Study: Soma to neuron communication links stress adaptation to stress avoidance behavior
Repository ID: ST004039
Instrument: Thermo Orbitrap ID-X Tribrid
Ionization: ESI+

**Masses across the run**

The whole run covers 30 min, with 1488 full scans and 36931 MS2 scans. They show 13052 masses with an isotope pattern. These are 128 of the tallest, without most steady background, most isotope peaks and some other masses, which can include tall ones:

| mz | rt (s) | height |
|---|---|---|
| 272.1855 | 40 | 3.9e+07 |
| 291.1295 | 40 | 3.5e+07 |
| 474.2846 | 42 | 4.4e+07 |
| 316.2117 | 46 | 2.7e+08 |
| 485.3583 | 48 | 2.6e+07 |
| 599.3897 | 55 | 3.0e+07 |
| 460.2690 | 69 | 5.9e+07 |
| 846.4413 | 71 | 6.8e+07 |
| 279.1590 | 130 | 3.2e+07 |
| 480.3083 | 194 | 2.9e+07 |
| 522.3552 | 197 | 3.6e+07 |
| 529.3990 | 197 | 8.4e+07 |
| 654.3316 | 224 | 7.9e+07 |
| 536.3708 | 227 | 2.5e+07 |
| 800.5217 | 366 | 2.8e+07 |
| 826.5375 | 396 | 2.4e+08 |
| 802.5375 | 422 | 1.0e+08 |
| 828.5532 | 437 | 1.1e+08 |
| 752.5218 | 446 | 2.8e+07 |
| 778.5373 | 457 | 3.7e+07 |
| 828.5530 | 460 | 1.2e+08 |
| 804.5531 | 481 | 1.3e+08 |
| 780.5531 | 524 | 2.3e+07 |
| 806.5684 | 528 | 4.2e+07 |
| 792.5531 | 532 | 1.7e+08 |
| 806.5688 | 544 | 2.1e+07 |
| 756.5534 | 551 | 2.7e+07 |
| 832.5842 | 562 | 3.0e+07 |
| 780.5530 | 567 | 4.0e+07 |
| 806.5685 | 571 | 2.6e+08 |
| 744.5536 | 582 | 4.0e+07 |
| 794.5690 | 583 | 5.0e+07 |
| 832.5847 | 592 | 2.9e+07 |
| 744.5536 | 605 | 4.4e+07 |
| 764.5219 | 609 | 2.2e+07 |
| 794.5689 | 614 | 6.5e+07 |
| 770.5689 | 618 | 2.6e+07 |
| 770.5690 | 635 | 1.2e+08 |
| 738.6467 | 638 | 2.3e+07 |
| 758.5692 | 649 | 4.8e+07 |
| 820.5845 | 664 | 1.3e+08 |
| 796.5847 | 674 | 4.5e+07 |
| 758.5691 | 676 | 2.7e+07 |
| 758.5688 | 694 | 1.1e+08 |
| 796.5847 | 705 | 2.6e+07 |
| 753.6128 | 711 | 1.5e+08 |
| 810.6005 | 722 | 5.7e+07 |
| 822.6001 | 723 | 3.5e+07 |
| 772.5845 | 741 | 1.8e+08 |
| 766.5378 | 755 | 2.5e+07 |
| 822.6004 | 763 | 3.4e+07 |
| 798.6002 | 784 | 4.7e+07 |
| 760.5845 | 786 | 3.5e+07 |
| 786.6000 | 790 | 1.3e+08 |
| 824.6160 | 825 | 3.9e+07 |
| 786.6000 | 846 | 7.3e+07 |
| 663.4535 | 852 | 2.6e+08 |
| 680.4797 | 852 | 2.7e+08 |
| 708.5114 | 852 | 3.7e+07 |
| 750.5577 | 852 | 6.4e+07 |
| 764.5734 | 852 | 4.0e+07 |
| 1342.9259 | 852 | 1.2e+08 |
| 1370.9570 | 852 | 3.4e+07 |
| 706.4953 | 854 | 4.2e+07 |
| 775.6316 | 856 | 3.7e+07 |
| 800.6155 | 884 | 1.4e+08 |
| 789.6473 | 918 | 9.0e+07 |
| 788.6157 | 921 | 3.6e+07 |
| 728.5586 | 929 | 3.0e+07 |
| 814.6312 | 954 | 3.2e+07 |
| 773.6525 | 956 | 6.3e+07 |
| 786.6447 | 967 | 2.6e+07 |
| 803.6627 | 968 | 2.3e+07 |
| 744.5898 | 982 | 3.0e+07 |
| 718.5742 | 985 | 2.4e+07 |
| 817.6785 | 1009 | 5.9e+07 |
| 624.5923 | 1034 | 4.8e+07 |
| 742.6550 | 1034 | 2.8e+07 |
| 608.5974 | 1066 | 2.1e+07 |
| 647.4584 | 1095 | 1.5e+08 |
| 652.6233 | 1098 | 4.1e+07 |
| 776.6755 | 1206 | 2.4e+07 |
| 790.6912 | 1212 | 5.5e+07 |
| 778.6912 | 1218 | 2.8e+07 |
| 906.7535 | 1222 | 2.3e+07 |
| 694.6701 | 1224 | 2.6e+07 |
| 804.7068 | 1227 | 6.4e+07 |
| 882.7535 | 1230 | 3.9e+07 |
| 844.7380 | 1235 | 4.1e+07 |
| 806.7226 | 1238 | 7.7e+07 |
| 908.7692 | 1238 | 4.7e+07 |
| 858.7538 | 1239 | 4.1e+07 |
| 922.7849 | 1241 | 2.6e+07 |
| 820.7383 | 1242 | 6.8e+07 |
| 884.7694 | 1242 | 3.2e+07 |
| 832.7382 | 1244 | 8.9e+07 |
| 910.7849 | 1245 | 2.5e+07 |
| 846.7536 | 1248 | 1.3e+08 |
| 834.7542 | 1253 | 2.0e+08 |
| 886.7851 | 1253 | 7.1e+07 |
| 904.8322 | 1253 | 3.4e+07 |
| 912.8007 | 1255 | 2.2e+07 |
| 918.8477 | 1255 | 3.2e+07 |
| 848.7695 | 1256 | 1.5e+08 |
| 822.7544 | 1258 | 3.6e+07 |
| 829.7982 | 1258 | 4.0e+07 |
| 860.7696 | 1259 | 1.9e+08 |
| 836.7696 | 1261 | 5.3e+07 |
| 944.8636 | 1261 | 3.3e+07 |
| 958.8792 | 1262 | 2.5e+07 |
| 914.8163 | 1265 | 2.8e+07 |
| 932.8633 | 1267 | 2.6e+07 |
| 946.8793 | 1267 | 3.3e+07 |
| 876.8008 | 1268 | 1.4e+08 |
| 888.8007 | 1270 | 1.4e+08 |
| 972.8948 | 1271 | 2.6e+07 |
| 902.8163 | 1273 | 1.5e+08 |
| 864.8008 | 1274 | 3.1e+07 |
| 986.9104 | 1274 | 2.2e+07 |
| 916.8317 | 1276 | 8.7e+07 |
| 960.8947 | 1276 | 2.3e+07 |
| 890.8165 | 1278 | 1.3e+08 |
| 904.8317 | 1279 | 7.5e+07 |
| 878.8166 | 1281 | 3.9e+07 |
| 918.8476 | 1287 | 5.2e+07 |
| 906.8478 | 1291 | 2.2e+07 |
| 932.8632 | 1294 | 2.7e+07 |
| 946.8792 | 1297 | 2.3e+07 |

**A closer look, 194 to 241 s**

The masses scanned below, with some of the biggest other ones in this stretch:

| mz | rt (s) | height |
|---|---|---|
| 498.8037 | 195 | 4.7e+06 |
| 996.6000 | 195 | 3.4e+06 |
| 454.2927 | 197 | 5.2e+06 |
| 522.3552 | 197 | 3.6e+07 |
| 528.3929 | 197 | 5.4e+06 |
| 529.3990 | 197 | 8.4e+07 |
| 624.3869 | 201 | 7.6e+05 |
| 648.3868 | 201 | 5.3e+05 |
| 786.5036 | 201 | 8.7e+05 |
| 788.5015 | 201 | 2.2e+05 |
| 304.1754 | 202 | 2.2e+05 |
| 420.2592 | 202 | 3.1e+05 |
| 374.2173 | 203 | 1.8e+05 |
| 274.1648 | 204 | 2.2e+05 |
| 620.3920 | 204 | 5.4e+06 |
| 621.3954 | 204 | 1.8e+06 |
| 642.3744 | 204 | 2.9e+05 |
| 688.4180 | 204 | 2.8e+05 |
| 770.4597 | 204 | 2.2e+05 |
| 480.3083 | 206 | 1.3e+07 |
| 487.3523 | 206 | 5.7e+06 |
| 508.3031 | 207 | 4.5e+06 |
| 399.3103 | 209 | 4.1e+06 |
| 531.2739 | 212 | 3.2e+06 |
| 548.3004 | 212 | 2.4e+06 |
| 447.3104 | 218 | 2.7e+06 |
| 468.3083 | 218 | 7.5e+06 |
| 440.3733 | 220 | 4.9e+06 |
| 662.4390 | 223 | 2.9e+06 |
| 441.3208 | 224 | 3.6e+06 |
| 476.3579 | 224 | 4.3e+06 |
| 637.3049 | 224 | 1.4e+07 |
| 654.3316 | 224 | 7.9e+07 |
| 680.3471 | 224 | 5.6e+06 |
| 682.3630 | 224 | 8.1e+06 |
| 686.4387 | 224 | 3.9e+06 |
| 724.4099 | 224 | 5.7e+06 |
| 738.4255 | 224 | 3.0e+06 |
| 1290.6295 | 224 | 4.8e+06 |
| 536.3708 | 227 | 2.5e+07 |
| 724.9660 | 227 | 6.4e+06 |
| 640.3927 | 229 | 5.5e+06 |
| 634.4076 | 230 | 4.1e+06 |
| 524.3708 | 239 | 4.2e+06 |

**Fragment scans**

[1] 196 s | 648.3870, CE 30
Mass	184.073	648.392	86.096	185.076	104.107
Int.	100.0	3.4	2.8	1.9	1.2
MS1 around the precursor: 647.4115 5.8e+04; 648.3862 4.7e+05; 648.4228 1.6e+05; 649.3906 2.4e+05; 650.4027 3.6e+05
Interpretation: Tentatively the lipid PC 24:3;O2 (C32H58NO10P, [M+H]+).
Fragment ions: m/z 184.073 C5H15NO4P+; m/z 648.392 C32H59NO10P+ (precursor)

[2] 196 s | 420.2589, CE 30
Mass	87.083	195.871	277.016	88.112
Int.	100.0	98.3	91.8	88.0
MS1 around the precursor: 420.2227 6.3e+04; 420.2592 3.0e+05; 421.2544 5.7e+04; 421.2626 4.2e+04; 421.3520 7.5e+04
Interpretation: Ion formula probably C20H38NO8+. A better scan would help confirm this. Some main peaks are unassigned, so the spectrum may be mixed.

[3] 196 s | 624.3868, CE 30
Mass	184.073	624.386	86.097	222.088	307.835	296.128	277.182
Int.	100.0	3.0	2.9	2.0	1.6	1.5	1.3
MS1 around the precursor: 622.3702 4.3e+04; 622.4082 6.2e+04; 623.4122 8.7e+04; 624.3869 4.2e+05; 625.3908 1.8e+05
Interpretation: Likely the lipid PC 22:1;O2 (C30H59NO10P, [M]+).
Fragment ions: m/z 184.073 C5H15NO4P+; m/z 624.386 C30H59NO10P+ (precursor)

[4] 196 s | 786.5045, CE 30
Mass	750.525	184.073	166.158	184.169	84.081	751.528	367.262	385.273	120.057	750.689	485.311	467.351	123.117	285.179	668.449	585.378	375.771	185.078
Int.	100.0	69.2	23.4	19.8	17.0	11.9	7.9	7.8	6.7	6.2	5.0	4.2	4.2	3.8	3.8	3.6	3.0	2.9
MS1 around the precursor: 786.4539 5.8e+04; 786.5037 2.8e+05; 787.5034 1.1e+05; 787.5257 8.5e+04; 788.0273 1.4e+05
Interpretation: The ion is best explained as C45H73NO8P+.
Fragment ions: m/z 84.081 C5H10N+; m/z 123.117 C9H15+; m/z 166.158 C11H20N+; m/z 184.073 C5H15NO4P+; m/z 184.169 C11H22NO+; m/z 367.262 C25H35O2+; m/z 385.273 C25H37O3+; m/z 467.351 C31H47O3+

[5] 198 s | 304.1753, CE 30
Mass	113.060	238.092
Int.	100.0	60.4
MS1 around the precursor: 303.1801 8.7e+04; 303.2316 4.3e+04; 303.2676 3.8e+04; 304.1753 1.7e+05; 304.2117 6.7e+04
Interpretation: Ion formula probably C14H26NO6+. A better scan would help confirm this.
Fragment ions: m/z 113.060 C6H9O2+ (loss of C8H17NO4)

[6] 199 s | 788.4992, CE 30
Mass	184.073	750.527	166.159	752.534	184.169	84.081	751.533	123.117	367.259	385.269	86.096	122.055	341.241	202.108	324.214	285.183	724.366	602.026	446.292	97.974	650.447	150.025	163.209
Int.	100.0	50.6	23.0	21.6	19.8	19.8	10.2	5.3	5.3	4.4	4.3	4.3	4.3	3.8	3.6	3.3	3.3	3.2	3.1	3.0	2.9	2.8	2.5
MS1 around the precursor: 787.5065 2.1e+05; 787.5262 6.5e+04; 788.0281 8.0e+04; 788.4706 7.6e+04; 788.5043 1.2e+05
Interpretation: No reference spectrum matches. Formula: undetermined. Low-mass fragments fit 166.159 C11H20N+, 123.117 C9H15+, 84.081 C5H10N+. Often a marker: 84.081 (lysine or pipecolate immonium); isomers are possible. The spectrum may be mixed.

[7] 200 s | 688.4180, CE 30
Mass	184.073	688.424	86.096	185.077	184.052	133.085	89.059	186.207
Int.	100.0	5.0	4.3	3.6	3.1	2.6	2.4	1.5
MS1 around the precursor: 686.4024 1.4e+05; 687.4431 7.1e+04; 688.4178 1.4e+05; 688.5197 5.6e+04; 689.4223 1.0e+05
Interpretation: C35H63NO10P+; most likely C35H62NO10P as [M+H]+. No structure assigned.
Fragment ions: m/z 86.096 C5H12N+; m/z 184.073 C5H15NO4P+; m/z 688.424 C35H63NO10P+ (precursor)

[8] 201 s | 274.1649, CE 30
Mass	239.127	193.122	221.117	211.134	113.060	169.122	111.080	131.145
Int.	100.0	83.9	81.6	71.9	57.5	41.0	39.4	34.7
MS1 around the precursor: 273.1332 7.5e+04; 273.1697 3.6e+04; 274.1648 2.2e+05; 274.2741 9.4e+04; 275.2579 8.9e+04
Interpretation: C13H24NO5+; most likely C13H20O5 as [M+NH4]+. No structure assigned.
Fragment ions: m/z 111.080 C7H11O+ (loss of C6H13NO4); m/z 113.060 C6H9O2+ (loss of C7H15NO3); m/z 169.122 C10H17O2+ (loss of C3H7NO3); m/z 193.122 C12H17O2+; m/z 221.117 C13H17O3+ (loss of 2 H2O + NH3); m/z 239.127 C13H19O4+ (loss of H2O + NH3)

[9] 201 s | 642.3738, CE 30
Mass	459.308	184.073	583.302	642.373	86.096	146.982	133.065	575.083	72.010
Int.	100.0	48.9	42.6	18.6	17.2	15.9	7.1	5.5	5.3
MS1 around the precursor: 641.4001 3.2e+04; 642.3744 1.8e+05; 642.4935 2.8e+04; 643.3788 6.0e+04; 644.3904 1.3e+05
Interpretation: Ion formula probably C31H58NNaO9P+.
Fragment ions: m/z 86.096 C5H12N+; m/z 133.065 C9H9O+; m/z 146.982 C2H5NaO4P+; m/z 642.373 C31H58NNaO9P+ (precursor)

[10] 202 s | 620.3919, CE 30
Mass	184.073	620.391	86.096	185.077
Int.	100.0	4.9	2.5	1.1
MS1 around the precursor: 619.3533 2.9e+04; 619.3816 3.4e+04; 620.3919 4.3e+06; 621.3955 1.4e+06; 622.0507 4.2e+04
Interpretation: The ion is C31H59NO9P+. Class: Glycerophospholipids.
Fragment ions: m/z 184.073 C5H15NO4P+; m/z 620.391 C31H59NO9P+ (precursor)

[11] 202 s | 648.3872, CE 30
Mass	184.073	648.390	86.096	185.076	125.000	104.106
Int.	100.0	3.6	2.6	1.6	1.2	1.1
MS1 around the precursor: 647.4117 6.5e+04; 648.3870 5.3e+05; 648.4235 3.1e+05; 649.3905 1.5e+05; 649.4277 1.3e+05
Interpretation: Tentatively the lipid PC 24:3;O2 (C32H58NO10P, [M+H]+).
Fragment ions: m/z 184.073 C5H15NO4P+; m/z 648.390 C32H59NO10P+ (precursor)

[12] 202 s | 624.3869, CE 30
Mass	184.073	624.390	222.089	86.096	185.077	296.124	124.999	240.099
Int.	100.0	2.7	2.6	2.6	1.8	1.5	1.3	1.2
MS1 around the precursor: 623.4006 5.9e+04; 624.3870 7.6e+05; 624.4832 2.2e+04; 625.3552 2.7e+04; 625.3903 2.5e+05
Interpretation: Ion formula probably C30H59NO10P+.
Fragment ions: m/z 184.073 C5H15NO4P+; m/z 624.390 C30H59NO10P+ (precursor)

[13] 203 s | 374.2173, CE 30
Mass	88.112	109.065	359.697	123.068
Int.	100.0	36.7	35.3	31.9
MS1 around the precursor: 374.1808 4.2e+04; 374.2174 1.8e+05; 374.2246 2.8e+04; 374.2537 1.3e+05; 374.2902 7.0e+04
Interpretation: Ion formula probably C18H32NO7+. A better scan would help confirm this. The spectrum may be mixed.
Fragment ions: m/z 88.112 C5H14N+; m/z 109.065 C7H9O+; m/z 123.068 C7H9NO+•

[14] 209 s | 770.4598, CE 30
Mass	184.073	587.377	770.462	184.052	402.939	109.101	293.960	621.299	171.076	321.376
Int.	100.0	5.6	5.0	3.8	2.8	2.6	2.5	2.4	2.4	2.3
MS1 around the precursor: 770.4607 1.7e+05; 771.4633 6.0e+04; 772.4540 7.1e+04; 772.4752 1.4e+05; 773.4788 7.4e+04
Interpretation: Ion formula probably C38H70NNaO11P+. Another ion of the same compound would help confirm this.

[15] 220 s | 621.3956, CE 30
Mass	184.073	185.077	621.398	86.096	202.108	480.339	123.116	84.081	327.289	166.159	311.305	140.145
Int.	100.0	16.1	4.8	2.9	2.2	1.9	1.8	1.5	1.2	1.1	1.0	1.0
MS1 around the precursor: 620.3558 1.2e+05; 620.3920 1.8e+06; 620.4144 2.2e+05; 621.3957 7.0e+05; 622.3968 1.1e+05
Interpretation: Ion formula probably C31H59NO9P+.

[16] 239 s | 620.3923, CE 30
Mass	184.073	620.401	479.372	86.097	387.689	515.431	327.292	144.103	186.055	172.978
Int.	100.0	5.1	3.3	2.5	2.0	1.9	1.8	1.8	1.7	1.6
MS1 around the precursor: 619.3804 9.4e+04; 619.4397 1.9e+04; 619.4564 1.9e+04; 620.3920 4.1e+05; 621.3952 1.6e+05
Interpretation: The ion is C31H59NO9P+. Class: Glycerophospholipids.
Fragment ions: m/z 184.073 C5H15NO4P+

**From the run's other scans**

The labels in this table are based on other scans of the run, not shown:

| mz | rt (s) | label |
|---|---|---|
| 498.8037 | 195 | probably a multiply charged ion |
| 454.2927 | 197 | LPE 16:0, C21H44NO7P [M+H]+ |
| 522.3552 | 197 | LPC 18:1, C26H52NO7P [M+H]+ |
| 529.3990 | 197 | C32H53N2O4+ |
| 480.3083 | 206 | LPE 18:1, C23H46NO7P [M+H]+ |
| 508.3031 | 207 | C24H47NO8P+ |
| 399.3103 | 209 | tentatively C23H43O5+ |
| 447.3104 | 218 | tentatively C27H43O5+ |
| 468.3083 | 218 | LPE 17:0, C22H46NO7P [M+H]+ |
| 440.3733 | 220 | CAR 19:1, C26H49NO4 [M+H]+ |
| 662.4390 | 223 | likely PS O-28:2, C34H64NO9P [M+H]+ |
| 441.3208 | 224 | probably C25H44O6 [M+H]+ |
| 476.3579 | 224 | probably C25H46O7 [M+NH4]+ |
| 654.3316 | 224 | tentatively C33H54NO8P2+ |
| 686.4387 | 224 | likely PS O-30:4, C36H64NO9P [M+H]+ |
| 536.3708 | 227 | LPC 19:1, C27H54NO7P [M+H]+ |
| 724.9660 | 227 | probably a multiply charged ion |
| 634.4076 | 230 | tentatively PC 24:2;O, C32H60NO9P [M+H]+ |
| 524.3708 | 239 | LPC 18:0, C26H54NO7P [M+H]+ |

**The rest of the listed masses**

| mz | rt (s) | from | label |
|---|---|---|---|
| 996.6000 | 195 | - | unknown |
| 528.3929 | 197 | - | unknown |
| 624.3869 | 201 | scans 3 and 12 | likely PC 22:1;O2, C30H59NO10P [M]+ |
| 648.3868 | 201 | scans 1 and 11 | tentatively PC 24:3;O2, C32H58NO10P [M+H]+ |
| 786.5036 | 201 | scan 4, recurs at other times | C45H73NO8P+ (perhaps background, or a peak's tail) |
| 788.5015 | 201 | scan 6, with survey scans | probably an isotope peak of 786.5036 |
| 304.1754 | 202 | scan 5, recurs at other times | tentatively C14H26NO6+ (perhaps background, or a peak's tail) |
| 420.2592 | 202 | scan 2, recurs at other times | tentatively C20H38NO8+ (the spectrum may be mixed) (perhaps background, or a peak's tail) |
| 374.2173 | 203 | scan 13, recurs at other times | tentatively C18H32NO7+ (the spectrum may be mixed) (perhaps background, or a peak's tail) |
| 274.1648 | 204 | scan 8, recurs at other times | probably C13H20O5 [M+NH4]+ (perhaps background, or a peak's tail) |
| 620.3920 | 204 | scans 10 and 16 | C31H59NO9P+ |
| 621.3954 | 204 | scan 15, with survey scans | probably an isotope peak of 620.3920 |
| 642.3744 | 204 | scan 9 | tentatively C31H58NNaO9P+ |
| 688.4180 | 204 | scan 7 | probably C35H62NO10P [M+H]+ |
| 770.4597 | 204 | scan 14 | tentatively C38H70NNaO11P+ |
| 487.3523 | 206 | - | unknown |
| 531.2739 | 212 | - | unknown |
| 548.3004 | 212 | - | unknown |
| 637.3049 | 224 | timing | probably [M+H]+ of the molecule that gives 654.3316 (tentatively C33H50O8P2) |
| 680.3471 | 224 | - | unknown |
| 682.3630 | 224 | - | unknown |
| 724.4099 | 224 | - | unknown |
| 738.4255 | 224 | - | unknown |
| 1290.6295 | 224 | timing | probably [2M+NH4]+ of the molecule that gives 654.3316 (tentatively C33H50O8P2) |
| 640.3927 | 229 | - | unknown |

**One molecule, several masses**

- At 224 s, 3 masses probably come from one molecule, C33H50O8P2: 654.3316 [M+NH4]+, 637.3049 [M+H]+ and 1290.6295 [2M+NH4]+.